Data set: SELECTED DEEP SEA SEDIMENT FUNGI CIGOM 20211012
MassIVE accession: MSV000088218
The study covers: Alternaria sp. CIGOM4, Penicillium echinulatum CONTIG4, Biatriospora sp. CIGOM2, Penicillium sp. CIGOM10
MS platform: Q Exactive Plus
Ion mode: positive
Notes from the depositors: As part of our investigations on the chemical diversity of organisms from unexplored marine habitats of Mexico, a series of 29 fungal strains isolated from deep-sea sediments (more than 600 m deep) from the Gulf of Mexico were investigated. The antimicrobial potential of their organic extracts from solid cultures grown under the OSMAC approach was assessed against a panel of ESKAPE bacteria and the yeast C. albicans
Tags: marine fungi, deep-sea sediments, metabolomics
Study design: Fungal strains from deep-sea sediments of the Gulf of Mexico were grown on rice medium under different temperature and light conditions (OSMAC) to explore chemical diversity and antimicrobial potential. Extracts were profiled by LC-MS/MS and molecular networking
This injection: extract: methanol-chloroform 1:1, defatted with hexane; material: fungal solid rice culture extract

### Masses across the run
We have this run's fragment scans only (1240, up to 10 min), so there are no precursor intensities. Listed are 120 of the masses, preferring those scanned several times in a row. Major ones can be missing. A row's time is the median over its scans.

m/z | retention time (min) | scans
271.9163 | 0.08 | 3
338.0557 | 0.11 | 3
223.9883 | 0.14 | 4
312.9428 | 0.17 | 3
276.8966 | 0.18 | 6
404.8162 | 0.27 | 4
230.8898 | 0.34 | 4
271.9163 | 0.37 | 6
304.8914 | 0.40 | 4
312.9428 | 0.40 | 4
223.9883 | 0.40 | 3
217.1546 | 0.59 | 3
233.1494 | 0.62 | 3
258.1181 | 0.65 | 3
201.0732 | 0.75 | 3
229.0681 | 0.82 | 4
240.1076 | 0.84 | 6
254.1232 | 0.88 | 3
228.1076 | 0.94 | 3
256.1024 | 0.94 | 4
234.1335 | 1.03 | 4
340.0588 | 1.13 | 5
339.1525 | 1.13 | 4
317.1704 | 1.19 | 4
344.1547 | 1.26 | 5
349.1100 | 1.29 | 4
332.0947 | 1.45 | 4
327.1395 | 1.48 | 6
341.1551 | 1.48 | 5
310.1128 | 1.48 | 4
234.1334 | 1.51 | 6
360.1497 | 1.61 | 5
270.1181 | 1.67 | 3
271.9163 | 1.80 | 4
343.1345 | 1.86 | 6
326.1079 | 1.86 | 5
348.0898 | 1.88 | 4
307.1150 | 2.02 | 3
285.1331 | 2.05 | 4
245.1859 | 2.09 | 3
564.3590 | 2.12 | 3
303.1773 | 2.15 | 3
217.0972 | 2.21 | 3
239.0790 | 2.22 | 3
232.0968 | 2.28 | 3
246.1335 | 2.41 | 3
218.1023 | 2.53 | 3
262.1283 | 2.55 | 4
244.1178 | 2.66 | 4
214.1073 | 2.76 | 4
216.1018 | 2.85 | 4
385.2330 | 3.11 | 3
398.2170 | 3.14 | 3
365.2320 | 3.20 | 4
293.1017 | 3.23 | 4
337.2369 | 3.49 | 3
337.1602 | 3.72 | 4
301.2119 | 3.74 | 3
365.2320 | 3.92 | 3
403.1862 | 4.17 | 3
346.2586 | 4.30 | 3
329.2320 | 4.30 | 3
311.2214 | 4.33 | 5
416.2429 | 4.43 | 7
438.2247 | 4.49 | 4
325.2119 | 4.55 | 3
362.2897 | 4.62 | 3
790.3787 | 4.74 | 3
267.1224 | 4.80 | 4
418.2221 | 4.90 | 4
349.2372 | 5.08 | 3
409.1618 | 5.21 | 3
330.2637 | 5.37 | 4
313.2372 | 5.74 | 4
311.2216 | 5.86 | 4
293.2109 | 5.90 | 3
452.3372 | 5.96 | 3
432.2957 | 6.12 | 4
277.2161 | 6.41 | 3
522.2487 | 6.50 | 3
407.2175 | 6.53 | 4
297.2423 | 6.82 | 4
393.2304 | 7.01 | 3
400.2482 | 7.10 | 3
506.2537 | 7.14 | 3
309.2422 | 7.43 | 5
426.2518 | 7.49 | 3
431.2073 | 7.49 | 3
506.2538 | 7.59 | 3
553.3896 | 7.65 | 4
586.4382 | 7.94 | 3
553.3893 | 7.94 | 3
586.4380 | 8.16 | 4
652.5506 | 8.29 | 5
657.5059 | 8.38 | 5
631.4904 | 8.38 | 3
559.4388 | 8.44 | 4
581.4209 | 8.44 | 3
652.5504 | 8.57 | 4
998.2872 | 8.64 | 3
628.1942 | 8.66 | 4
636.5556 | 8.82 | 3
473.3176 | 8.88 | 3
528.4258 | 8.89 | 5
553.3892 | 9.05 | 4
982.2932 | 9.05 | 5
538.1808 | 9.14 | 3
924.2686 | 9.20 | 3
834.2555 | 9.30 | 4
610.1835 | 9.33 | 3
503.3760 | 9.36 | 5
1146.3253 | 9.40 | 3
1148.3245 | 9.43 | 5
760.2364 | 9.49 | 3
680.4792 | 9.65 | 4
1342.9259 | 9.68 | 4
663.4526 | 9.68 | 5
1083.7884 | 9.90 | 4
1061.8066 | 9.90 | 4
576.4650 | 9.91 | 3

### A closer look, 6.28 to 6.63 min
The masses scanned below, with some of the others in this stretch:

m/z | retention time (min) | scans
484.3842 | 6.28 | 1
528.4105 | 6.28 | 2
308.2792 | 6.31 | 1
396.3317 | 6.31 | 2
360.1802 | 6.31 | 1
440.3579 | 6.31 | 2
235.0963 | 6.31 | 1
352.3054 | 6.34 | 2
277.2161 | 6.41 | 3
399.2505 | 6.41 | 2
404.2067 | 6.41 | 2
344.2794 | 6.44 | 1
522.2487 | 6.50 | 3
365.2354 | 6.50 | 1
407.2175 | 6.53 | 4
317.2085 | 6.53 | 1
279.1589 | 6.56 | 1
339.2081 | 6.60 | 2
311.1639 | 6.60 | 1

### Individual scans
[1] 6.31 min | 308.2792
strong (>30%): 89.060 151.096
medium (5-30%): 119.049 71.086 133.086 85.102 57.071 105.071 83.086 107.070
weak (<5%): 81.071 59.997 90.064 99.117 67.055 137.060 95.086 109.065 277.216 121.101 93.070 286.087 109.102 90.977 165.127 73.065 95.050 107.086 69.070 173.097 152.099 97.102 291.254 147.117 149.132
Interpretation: Ion C16H38NO4+, likely [M+NH4]+ of C16H34O4; structure open. Estimated probability 0.94. Class: Organooxygen compounds.
Chance of each structure for C16H34O4 [M+NH4]+:
- 2-[2-(2-decoxyethoxy)ethoxy]ethanol, CCCCCCCCCCOCCOCCOCCO, p=0.49
- 2-[2-[2-(8-methylnonoxy)ethoxy]ethoxy]ethanol, CC(C)CCCCCCCOCCOCCOCCO, p=0.14
- 2-[2-[2-(3-methylnonoxy)ethoxy]ethoxy]ethanol, CCCCCCC(C)CCOCCOCCOCCO, p=0.06
- 2-[2-[2-(7-methylnonoxy)ethoxy]ethoxy]ethanol, CCC(C)CCCCCCOCCOCCOCCO, p=0.04
- none of these, p=0.27
Assigned peaks:
- 57.071 C4H9+
- 71.086 C5H11+
- 81.071 C6H9+
- 83.086 C6H11+
- 85.102 C6H13+
- 99.117 C7H15+
- 105.071 C8H9+
- 107.070 C4H11O3+
- 151.096 C6H15O4+ (C10H23N lost)

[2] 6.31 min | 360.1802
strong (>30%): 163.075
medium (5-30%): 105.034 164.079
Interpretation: Tentatively Di(propylene glycol) dibenzoate, CC(COCC(C)OC(=O)c1ccccc1)OC(=O)c1ccccc1 (C20H22O5, [M+NH4]+). Estimated probability 0.63. Class: Benzene and substituted derivatives.
Chance of each structure for C20H22O5 [M+NH4]+:
- Di(propylene glycol) dibenzoate, CC(COCC(C)OC(=O)c1ccccc1)OC(=O)c1ccccc1, p=0.63
- 2-(2-benzoyloxypropoxy)propyl benzoate, CC(COC(=O)c1ccccc1)OCC(C)OC(=O)c1ccccc1, p=0.14
- 2-(1-benzoyloxypropan-2-yloxy)propyl benzoate, CC(COC(=O)c1ccccc1)OC(C)COC(=O)c1ccccc1, p=0.06
- 3-(3-benzoyloxypropoxy)propyl benzoate, O=C(OCCCOCCCOC(=O)c1ccccc1)c1ccccc1, p=0.04
- none of these, p=0.13
Assigned peaks:
- 105.034 C7H5O+
- 163.075 C10H11O2+ (C10H15NO3 lost)

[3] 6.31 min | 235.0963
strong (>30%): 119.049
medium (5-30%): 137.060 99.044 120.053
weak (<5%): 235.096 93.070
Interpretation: The ion is C13H15O4+. Estimated probability 0.99.
Assigned peaks:
- 99.044 C5H7O2+ (C8H8O2 lost)
- 119.049 C8H7O+ (C5H8O3 lost)
- 137.060 C8H9O2+ (C5H6O2 lost)
- 235.096 C13H15O4+ precursor

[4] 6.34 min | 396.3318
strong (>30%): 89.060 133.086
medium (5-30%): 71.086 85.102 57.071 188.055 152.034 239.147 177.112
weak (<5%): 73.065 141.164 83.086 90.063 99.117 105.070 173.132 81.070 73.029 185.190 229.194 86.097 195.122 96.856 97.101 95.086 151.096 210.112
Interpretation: [M+NH4]+ of C20H42O6; a weak lead is 2-[2-[2-[2-(2-decoxyethoxy)ethoxy]ethoxy]ethoxy]ethanol, CCCCCCCCCCOCCOCCOCCOCCOCCO or something close to it. Estimated probability 0.50. Class: Organooxygen compounds.
Assigned peaks:
- 57.071 C4H9+
- 71.086 C5H11+
- 73.065 C4H9O+
- 83.086 C6H11+
- 85.102 C6H13+
- 89.060 C4H9O2+
- 99.117 C7H15+
- 133.086 C6H13O3+
- 141.164 C10H21+
- 177.112 C8H17O4+

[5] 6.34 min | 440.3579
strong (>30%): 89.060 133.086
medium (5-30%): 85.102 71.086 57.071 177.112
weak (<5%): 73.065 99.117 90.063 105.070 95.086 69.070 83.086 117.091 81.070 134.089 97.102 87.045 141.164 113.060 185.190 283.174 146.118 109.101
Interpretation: [M+NH4]+ of C22H46O7; a weak lead is CCCCCCCCCCOCCOCCOCCOCCOCCOCCO or something close to it. Estimated probability 0.62. Class: Organooxygen compounds.
Assigned peaks:
- 57.071 C4H9+
- 71.086 C5H11+
- 85.102 C6H13+
- 89.060 C4H9O2+
- 133.086 C6H13O3+
- 177.112 C8H17O4+

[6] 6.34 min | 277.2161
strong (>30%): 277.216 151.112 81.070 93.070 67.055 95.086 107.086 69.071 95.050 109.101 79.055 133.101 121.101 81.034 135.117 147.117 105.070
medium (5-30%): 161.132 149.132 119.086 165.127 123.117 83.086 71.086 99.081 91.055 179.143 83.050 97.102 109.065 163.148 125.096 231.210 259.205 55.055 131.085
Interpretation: The ion is C18H29O2+. Estimated probability 1.00.
Assigned peaks:
- 55.055 C4H7+
- 67.055 C5H7+
- 69.071 C5H9+
- 71.086 C5H11+
- 79.055 C6H7+ (C12H22O2 lost)
- 81.034 C5H5O+ (C13H24O lost)
- 81.070 C6H9+ (C12H20O2 lost)
- 83.050 C5H7O+ (C13H22O lost)
- 83.086 C6H11+ (C12H18O2 lost)
- 91.055 C7H7+ (C11H22O2 lost)
- 93.070 C7H9+ (C11H20O2 lost)
- 95.050 C6H7O+ (C12H22O lost)
- 95.086 C7H11+ (C11H18O2 lost)
- 97.102 C7H13+ (C11H16O2 lost)
- 99.081 C6H11O+ (C12H18O lost)
- 105.070 C8H9+ (C10H20O2 lost)
- 107.086 C8H11+ (C10H18O2 lost)
- 109.065 C7H9O+ (C11H20O lost)
- 109.101 C8H13+ (C10H16O2 lost)
- 119.086 C9H11+ (C9H18O2 lost)
- 121.101 C9H13+ (C9H16O2 lost)
- 123.117 C9H15+ (C9H14O2 lost)
- 125.096 C8H13O+ (C10H16O lost)
- 131.085 C10H11+ (C8H18O2 lost)
- 133.101 C10H13+ (C8H16O2 lost)
- 135.117 C10H15+ (C8H14O2 lost)
- 147.117 C11H15+ (C7H14O2 lost)
- 149.132 C11H17+ (C7H12O2 lost)
- 151.112 C10H15O+ (C8H14O lost)
- 161.132 C12H17+ (C6H12O2 lost)
- 163.148 C12H19+ (C6H10O2 lost)
- 165.127 C11H17O+ (C7H12O lost)
- 179.143 C12H19O+ (C6H10O lost)
- 231.210 C17H27+ (CH2O2 lost)
- 277.216 C18H29O2+ precursor

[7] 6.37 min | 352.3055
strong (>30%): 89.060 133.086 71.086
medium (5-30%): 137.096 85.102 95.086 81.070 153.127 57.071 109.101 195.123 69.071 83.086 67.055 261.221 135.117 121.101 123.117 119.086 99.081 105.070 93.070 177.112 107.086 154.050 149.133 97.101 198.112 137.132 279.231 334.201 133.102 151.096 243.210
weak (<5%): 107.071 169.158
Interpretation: Ion C18H42NO5+, likely [M+NH4]+ of C18H38O5; structure open. Estimated probability 0.92. Class: Organooxygen compounds.
Chance of each structure for C18H38O5 [M+NH4]+:
- 2-[2-[2-(2-decoxyethoxy)ethoxy]ethoxy]ethanol, CCCCCCCCCCOCCOCCOCCOCCO, p=0.28
- 2-[2-[2-[2-(3-methylnonoxy)ethoxy]ethoxy]ethoxy]ethanol, CCCCCCC(C)CCOCCOCCOCCOCCO, p=0.04
- 2-[2-[2-(2-decan-2-yloxyethoxy)ethoxy]ethoxy]ethanol, CCCCCCCCC(C)OCCOCCOCCOCCO, p=0.04
- none of these, p=0.64
Assigned peaks:
- 57.071 C4H9+
- 67.055 C5H7+
- 69.071 C5H9+
- 71.086 C5H11+
- 81.070 C6H9+
- 83.086 C6H11+
- 85.102 C6H13+
- 93.070 C7H9+
- 95.086 C7H11+
- 97.101 C7H13+
- 99.081 C6H11O+
- 105.070 C8H9+
- 107.071 C4H11O3+
- 107.086 C8H11+
- 109.101 C8H13+
- 119.086 C9H11+
- 121.101 C9H13+
- 123.117 C9H15+
- 133.102 C10H13+
- 135.117 C10H15+
- 137.096 C9H13O+
- 137.132 C10H17+
- 149.133 C11H17+
- 151.096 C6H15O4+
- 153.127 C10H17O+
- 169.158 C11H21O+
- 195.123 C8H19O5+ (C10H23N lost)

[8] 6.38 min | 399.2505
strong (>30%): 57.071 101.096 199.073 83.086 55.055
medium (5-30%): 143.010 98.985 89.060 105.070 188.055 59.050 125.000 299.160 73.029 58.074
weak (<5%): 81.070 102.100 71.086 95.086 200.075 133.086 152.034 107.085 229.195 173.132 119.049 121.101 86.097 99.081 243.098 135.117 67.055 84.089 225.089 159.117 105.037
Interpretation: Level 2: Tri(butoxyethyl)phosphate | C18H39O7P | [M+H]+ | CCCCOCCOP(=O)(OCCOCCCC)OCCOCCCC.
Assigned peaks:
- 55.055 C4H7+
- 57.071 C4H9+
- 59.050 C3H7O+
- 83.086 C6H11+
- 89.060 C4H9O2+
- 98.985 H4O4P+
- 101.096 C6H13O+
- 125.000 C2H6O4P+
- 143.010 C2H8O5P+
- 199.073 C6H16O5P+
- 225.089 C8H18O5P+ (C10H22O2 lost)

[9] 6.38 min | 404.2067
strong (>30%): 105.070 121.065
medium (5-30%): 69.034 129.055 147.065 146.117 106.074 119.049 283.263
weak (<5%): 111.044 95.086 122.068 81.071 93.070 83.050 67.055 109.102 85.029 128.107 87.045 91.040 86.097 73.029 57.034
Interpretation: Ion C22H30NO6+, likely [M+NH4]+ of C22H26O6; structure open. Estimated probability 0.95.
Chance of each structure for C22H26O6 [M+NH4]+:
- Cc1ccc(C2OC3COC(c4ccc(C)cc4)OC3C(C(O)CO)O2)cc1, p=0.47
- Cc1ccc(C2OCC(C(O)C(O)C3COC(c4ccc(C)cc4)O3)O2)cc1, p=0.09
- Cc1ccccc1C1OC2COC(c3ccccc3C)OC2C(C(O)CO)O1, p=0.04
- Cc1ccc(C2OCC(C3OC(c4ccc(C)cc4)OC3C(O)CO)O2)cc1, p=0.03
- none of these, p=0.37
Assigned peaks:
- 69.034 C4H5O+
- 95.086 C7H11+
- 105.070 C8H9+
- 111.044 C6H7O2+
- 119.049 C8H7O+
- 121.065 C8H9O+
- 129.055 C6H9O3+
- 147.065 C6H11O4+

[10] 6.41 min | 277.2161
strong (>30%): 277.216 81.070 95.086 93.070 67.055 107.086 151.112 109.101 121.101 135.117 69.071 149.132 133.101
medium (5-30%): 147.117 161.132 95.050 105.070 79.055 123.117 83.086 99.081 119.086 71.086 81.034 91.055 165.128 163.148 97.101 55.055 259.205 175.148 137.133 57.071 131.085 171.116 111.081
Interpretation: The ion is C18H29O2+. Estimated probability 1.00.
Assigned peaks:
- 55.055 C4H7+
- 57.071 C4H9+
- 67.055 C5H7+
- 69.071 C5H9+
- 71.086 C5H11+
- 79.055 C6H7+ (C12H22O2 lost)
- 81.034 C5H5O+ (C13H24O lost)
- 81.070 C6H9+ (C12H20O2 lost)
- 83.086 C6H11+ (C12H18O2 lost)
- 91.055 C7H7+ (C11H22O2 lost)
- 93.070 C7H9+ (C11H20O2 lost)
- 95.050 C6H7O+ (C12H22O lost)
- 95.086 C7H11+ (C11H18O2 lost)
- 97.101 C7H13+ (C11H16O2 lost)
- 99.081 C6H11O+ (C12H18O lost)
- 105.070 C8H9+ (C10H20O2 lost)
- 107.086 C8H11+ (C10H18O2 lost)
- 109.101 C8H13+ (C10H16O2 lost)
- 111.081 C7H11O+ (C11H18O lost)
- 119.086 C9H11+ (C9H18O2 lost)
- 121.101 C9H13+ (C9H16O2 lost)
- 123.117 C9H15+ (C9H14O2 lost)
- 131.085 C10H11+ (C8H18O2 lost)
- 133.101 C10H13+ (C8H16O2 lost)
- 135.117 C10H15+ (C8H14O2 lost)
- 137.133 C10H17+ (C8H12O2 lost)
- 147.117 C11H15+ (C7H14O2 lost)
- 149.132 C11H17+ (C7H12O2 lost)
- 151.112 C10H15O+ (C8H14O lost)
- 161.132 C12H17+ (C6H12O2 lost)
- 163.148 C12H19+ (C6H10O2 lost)
- 165.128 C11H17O+ (C7H12O lost)
- 175.148 C13H19+ (C5H10O2 lost)
- 277.216 C18H29O2+ precursor

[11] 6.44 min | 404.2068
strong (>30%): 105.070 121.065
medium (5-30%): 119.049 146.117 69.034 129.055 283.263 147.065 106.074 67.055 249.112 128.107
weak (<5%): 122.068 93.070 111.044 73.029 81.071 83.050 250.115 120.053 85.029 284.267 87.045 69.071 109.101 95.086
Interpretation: Ion C22H30NO6+, likely [M+NH4]+ of C22H26O6; structure open. Estimated probability 0.94.
Chance of each structure for C22H26O6 [M+NH4]+:
- Cc1ccc(C2OC3COC(c4ccc(C)cc4)OC3C(C(O)CO)O2)cc1, p=0.47
- Cc1ccc(C2OCC(C(O)C(O)C3COC(c4ccc(C)cc4)O3)O2)cc1, p=0.09
- Cc1ccccc1C1OC2COC(c3ccccc3C)OC2C(C(O)CO)O1, p=0.04
- Cc1ccc(C2OCC(C3OC(c4ccc(C)cc4)OC3C(O)CO)O2)cc1, p=0.03
- none of these, p=0.37
Assigned peaks:
- 67.055 C5H7+
- 69.034 C4H5O+
- 93.070 C7H9+
- 105.070 C8H9+
- 111.044 C6H7O2+
- 119.049 C8H7O+
- 121.065 C8H9O+
- 129.055 C6H9O3+
- 147.065 C6H11O4+
- 249.112 C14H17O4+ (C8H13NO2 lost)

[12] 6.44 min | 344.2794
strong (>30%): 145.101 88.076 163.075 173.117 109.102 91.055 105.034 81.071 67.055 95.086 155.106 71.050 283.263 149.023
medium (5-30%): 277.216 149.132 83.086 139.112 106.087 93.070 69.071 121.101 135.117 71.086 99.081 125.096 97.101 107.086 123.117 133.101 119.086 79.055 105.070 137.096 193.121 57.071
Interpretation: The ion is C19H38NO4+. Estimated probability 0.98.
Assigned peaks:
- 57.071 C4H9+
- 67.055 C5H7+
- 69.071 C5H9+
- 71.050 C4H7O+
- 71.086 C5H11+
- 79.055 C6H7+
- 81.071 C6H9+
- 83.086 C6H11+
- 91.055 C7H7+
- 93.070 C7H9+
- 95.086 C7H11+
- 97.101 C7H13+
- 99.081 C6H11O+
- 105.034 C7H5O+
- 105.070 C8H9+
- 107.086 C8H11+
- 109.102 C8H13+
- 119.086 C9H11+
- 121.101 C9H13+
- 123.117 C9H15+
- 125.096 C8H13O+
- 133.101 C10H13+
- 135.117 C10H15+
- 137.096 C9H13O+
- 139.112 C9H15O+
- 145.101 C11H13+
- 149.132 C11H17+
- 155.106 C9H15O2+ (C10H23NO2 lost)
- 163.075 C10H11O2+
- 173.117 C9H17O3+ (C10H21NO lost)
- 277.216 C18H29O2+

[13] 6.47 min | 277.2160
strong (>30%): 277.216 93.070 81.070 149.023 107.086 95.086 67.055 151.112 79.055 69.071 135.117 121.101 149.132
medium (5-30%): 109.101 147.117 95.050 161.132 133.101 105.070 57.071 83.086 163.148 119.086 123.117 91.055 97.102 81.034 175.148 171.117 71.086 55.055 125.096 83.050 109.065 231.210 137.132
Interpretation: The ion is C18H29O2+. Estimated probability 1.00.
Assigned peaks:
- 55.055 C4H7+
- 57.071 C4H9+
- 67.055 C5H7+
- 69.071 C5H9+
- 71.086 C5H11+
- 79.055 C6H7+ (C12H22O2 lost)
- 81.034 C5H5O+ (C13H24O lost)
- 81.070 C6H9+ (C12H20O2 lost)
- 83.050 C5H7O+ (C13H22O lost)
- 83.086 C6H11+ (C12H18O2 lost)
- 91.055 C7H7+ (C11H22O2 lost)
- 93.070 C7H9+ (C11H20O2 lost)
- 95.050 C6H7O+ (C12H22O lost)
- 95.086 C7H11+ (C11H18O2 lost)
- 97.102 C7H13+ (C11H16O2 lost)
- 105.070 C8H9+ (C10H20O2 lost)
- 107.086 C8H11+ (C10H18O2 lost)
- 109.065 C7H9O+ (C11H20O lost)
- 109.101 C8H13+ (C10H16O2 lost)
- 119.086 C9H11+ (C9H18O2 lost)
- 121.101 C9H13+ (C9H16O2 lost)
- 123.117 C9H15+ (C9H14O2 lost)
- 125.096 C8H13O+ (C10H16O lost)
- 133.101 C10H13+ (C8H16O2 lost)
- 135.117 C10H15+ (C8H14O2 lost)
- 137.132 C10H17+ (C8H12O2 lost)
- 147.117 C11H15+ (C7H14O2 lost)
- 149.132 C11H17+ (C7H12O2 lost)
- 151.112 C10H15O+ (C8H14O lost)
- 161.132 C12H17+ (C6H12O2 lost)
- 163.148 C12H19+ (C6H10O2 lost)
- 175.148 C13H19+ (C5H10O2 lost)
- 231.210 C17H27+ (CH2O2 lost)
- 277.216 C18H29O2+ precursor

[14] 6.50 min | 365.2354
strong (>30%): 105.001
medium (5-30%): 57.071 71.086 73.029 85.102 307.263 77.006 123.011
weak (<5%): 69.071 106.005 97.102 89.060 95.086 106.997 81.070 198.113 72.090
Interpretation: Low-mass fragments fit 85.102 C6H13+. Tentative formulas, best first: C18H37O5S+ 0.27. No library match.

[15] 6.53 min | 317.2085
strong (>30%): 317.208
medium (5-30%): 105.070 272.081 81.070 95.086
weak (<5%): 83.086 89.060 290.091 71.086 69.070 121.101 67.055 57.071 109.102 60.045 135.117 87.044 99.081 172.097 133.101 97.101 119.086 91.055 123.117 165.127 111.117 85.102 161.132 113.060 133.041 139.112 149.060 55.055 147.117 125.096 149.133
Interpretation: Tentatively the lipid FA 18:3;O (C18H30O3, [M+Na]+). This ion alone may not settle the call. Estimated probability 0.52.
Assigned peaks:
- 55.055 C4H7+
- 57.071 C4H9+
- 67.055 C5H7+
- 69.070 C5H9+
- 71.086 C5H11+
- 81.070 C6H9+
- 83.086 C6H11+
- 85.102 C6H13+
- 87.044 C4H7O2+
- 91.055 C7H7+
- 95.086 C7H11+
- 97.101 C7H13+
- 99.081 C6H11O+
- 105.070 C8H9+
- 109.102 C8H13+
- 111.117 C8H15+
- 113.060 C6H9O2+
- 119.086 C9H11+ (C9H19NaO3 lost)
- 121.101 C9H13+ (C9H17NaO3 lost)
- 123.117 C9H15+ (C9H15NaO3 lost)
- 125.096 C8H13O+ (C10H17NaO2 lost)
- 133.101 C10H13+ (C8H17NaO3 lost)
- 135.117 C10H15+ (C8H15NaO3 lost)
- 139.112 C9H15O+ (C9H15NaO2 lost)
- 147.117 C11H15+ (C7H15NaO3 lost)
- 149.060 C9H9O2+
- 149.133 C11H17+ (C7H13NaO3 lost)
- 161.132 C12H17+ (C6H13NaO3 lost)
- 165.127 C11H17O+ (C7H13NaO2 lost)
- 317.208 C18H30NaO3+ precursor

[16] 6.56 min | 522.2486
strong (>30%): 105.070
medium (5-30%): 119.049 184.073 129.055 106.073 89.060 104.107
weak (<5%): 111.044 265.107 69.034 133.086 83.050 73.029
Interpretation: Tentative formulas, best first: C30H36NO7+ 0.77. The first would be C30H35NO7 as [M+H]+. If C30H36NO7+: peaks explained: 265.107 C14H17O5+, 129.055 C6H9O3+, 119.049 C8H7O+, 111.044 C6H7O2+, 105.070 C8H9+, 104.107 C5H14NO+. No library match.

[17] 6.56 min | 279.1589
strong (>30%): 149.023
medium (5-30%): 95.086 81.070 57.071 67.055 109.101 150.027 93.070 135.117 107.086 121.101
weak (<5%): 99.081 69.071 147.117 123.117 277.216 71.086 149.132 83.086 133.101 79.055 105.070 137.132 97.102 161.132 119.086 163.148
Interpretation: [M+H]+ of C16H22O4; a weak lead is Dibutyl phthalate, CCCCOC(=O)c1ccccc1C(=O)OCCCC or something close to it. Estimated probability 0.65. Class: Benzene and substituted derivatives.
Assigned peaks:
- 57.071 C4H9+
- 67.055 C5H7+
- 69.071 C5H9+
- 71.086 C5H11+
- 81.070 C6H9+ (C10H14O4 lost)
- 93.070 C7H9+ (C9H14O4 lost)
- 95.086 C7H11+ (C9H12O4 lost)
- 99.081 C6H11O+ (C10H12O3 lost)
- 107.086 C8H11+ (C8H12O4 lost)
- 109.101 C8H13+ (C8H10O4 lost)
- 121.101 C9H13+ (C7H10O4 lost)
- 123.117 C9H15+ (C7H8O4 lost)
- 135.117 C10H15+ (C6H8O4 lost)
- 147.117 C11H15+ (C5H8O4 lost)
- 149.023 C8H5O3+ (C8H18O lost)

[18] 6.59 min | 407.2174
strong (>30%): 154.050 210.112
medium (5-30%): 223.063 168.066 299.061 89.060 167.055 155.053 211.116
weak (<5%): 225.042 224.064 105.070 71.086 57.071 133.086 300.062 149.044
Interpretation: Low-mass fragments fit 168.066 C8H10NO3+, 89.060 C4H9O2+. Formula: undetermined. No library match.

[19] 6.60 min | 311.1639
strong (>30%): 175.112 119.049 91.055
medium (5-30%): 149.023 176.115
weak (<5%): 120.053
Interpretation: The ion is C20H23O3+. Estimated probability 1.00.
Assigned peaks:
- 91.055 C7H7+
- 119.049 C8H7O+ (C12H16O2 lost)
- 149.023 C8H5O3+ (C12H18 lost)
- 175.112 C12H15O+ (C8H8O2 lost)

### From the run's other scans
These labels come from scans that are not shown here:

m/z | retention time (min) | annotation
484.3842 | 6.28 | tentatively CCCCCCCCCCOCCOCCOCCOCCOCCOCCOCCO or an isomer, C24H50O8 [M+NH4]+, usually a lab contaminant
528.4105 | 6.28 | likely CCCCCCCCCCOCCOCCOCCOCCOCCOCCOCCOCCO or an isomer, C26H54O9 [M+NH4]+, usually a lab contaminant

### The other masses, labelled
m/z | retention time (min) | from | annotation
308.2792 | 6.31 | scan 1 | probably C16H34O4 [M+NH4]+, in a PEG-type series, so probably a contaminant
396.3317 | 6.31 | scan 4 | tentatively 2-[2-[2-[2-(2-decoxyethoxy)ethoxy]ethoxy]ethoxy]ethanol or an isomer, C20H42O6 [M+NH4]+, usually a lab contaminant
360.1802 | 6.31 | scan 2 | tentatively Di(propylene glycol) dibenzoate, C20H22O5 [M+NH4]+, usually a lab contaminant
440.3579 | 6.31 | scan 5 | tentatively CCCCCCCCCCOCCOCCOCCOCCOCCOCCO or an isomer, C22H46O7 [M+NH4]+, usually a lab contaminant
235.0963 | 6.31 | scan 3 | C13H15O4+
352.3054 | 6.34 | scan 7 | probably C18H38O5 [M+NH4]+, in a PEG-type series, so probably a contaminant
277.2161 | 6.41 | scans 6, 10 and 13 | C18H29O2+
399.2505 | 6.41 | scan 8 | putatively Tri(butoxyethyl)phosphate, C18H39O7P [M+H]+, usually a lab contaminant
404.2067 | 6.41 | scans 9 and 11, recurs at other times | probably C22H26O6 [M+NH4]+ (perhaps background, or a peak's tail)
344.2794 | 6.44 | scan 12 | C19H38NO4+
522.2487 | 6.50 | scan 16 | unknown
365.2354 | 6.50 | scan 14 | unknown
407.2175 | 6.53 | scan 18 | unknown
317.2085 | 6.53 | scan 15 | tentatively FA 18:3;O, C18H30O3 [M+Na]+
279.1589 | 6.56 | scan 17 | tentatively Dibutyl phthalate or an isomer, C16H22O4 [M+H]+, usually a lab contaminant
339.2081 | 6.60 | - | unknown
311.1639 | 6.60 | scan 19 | C20H23O3+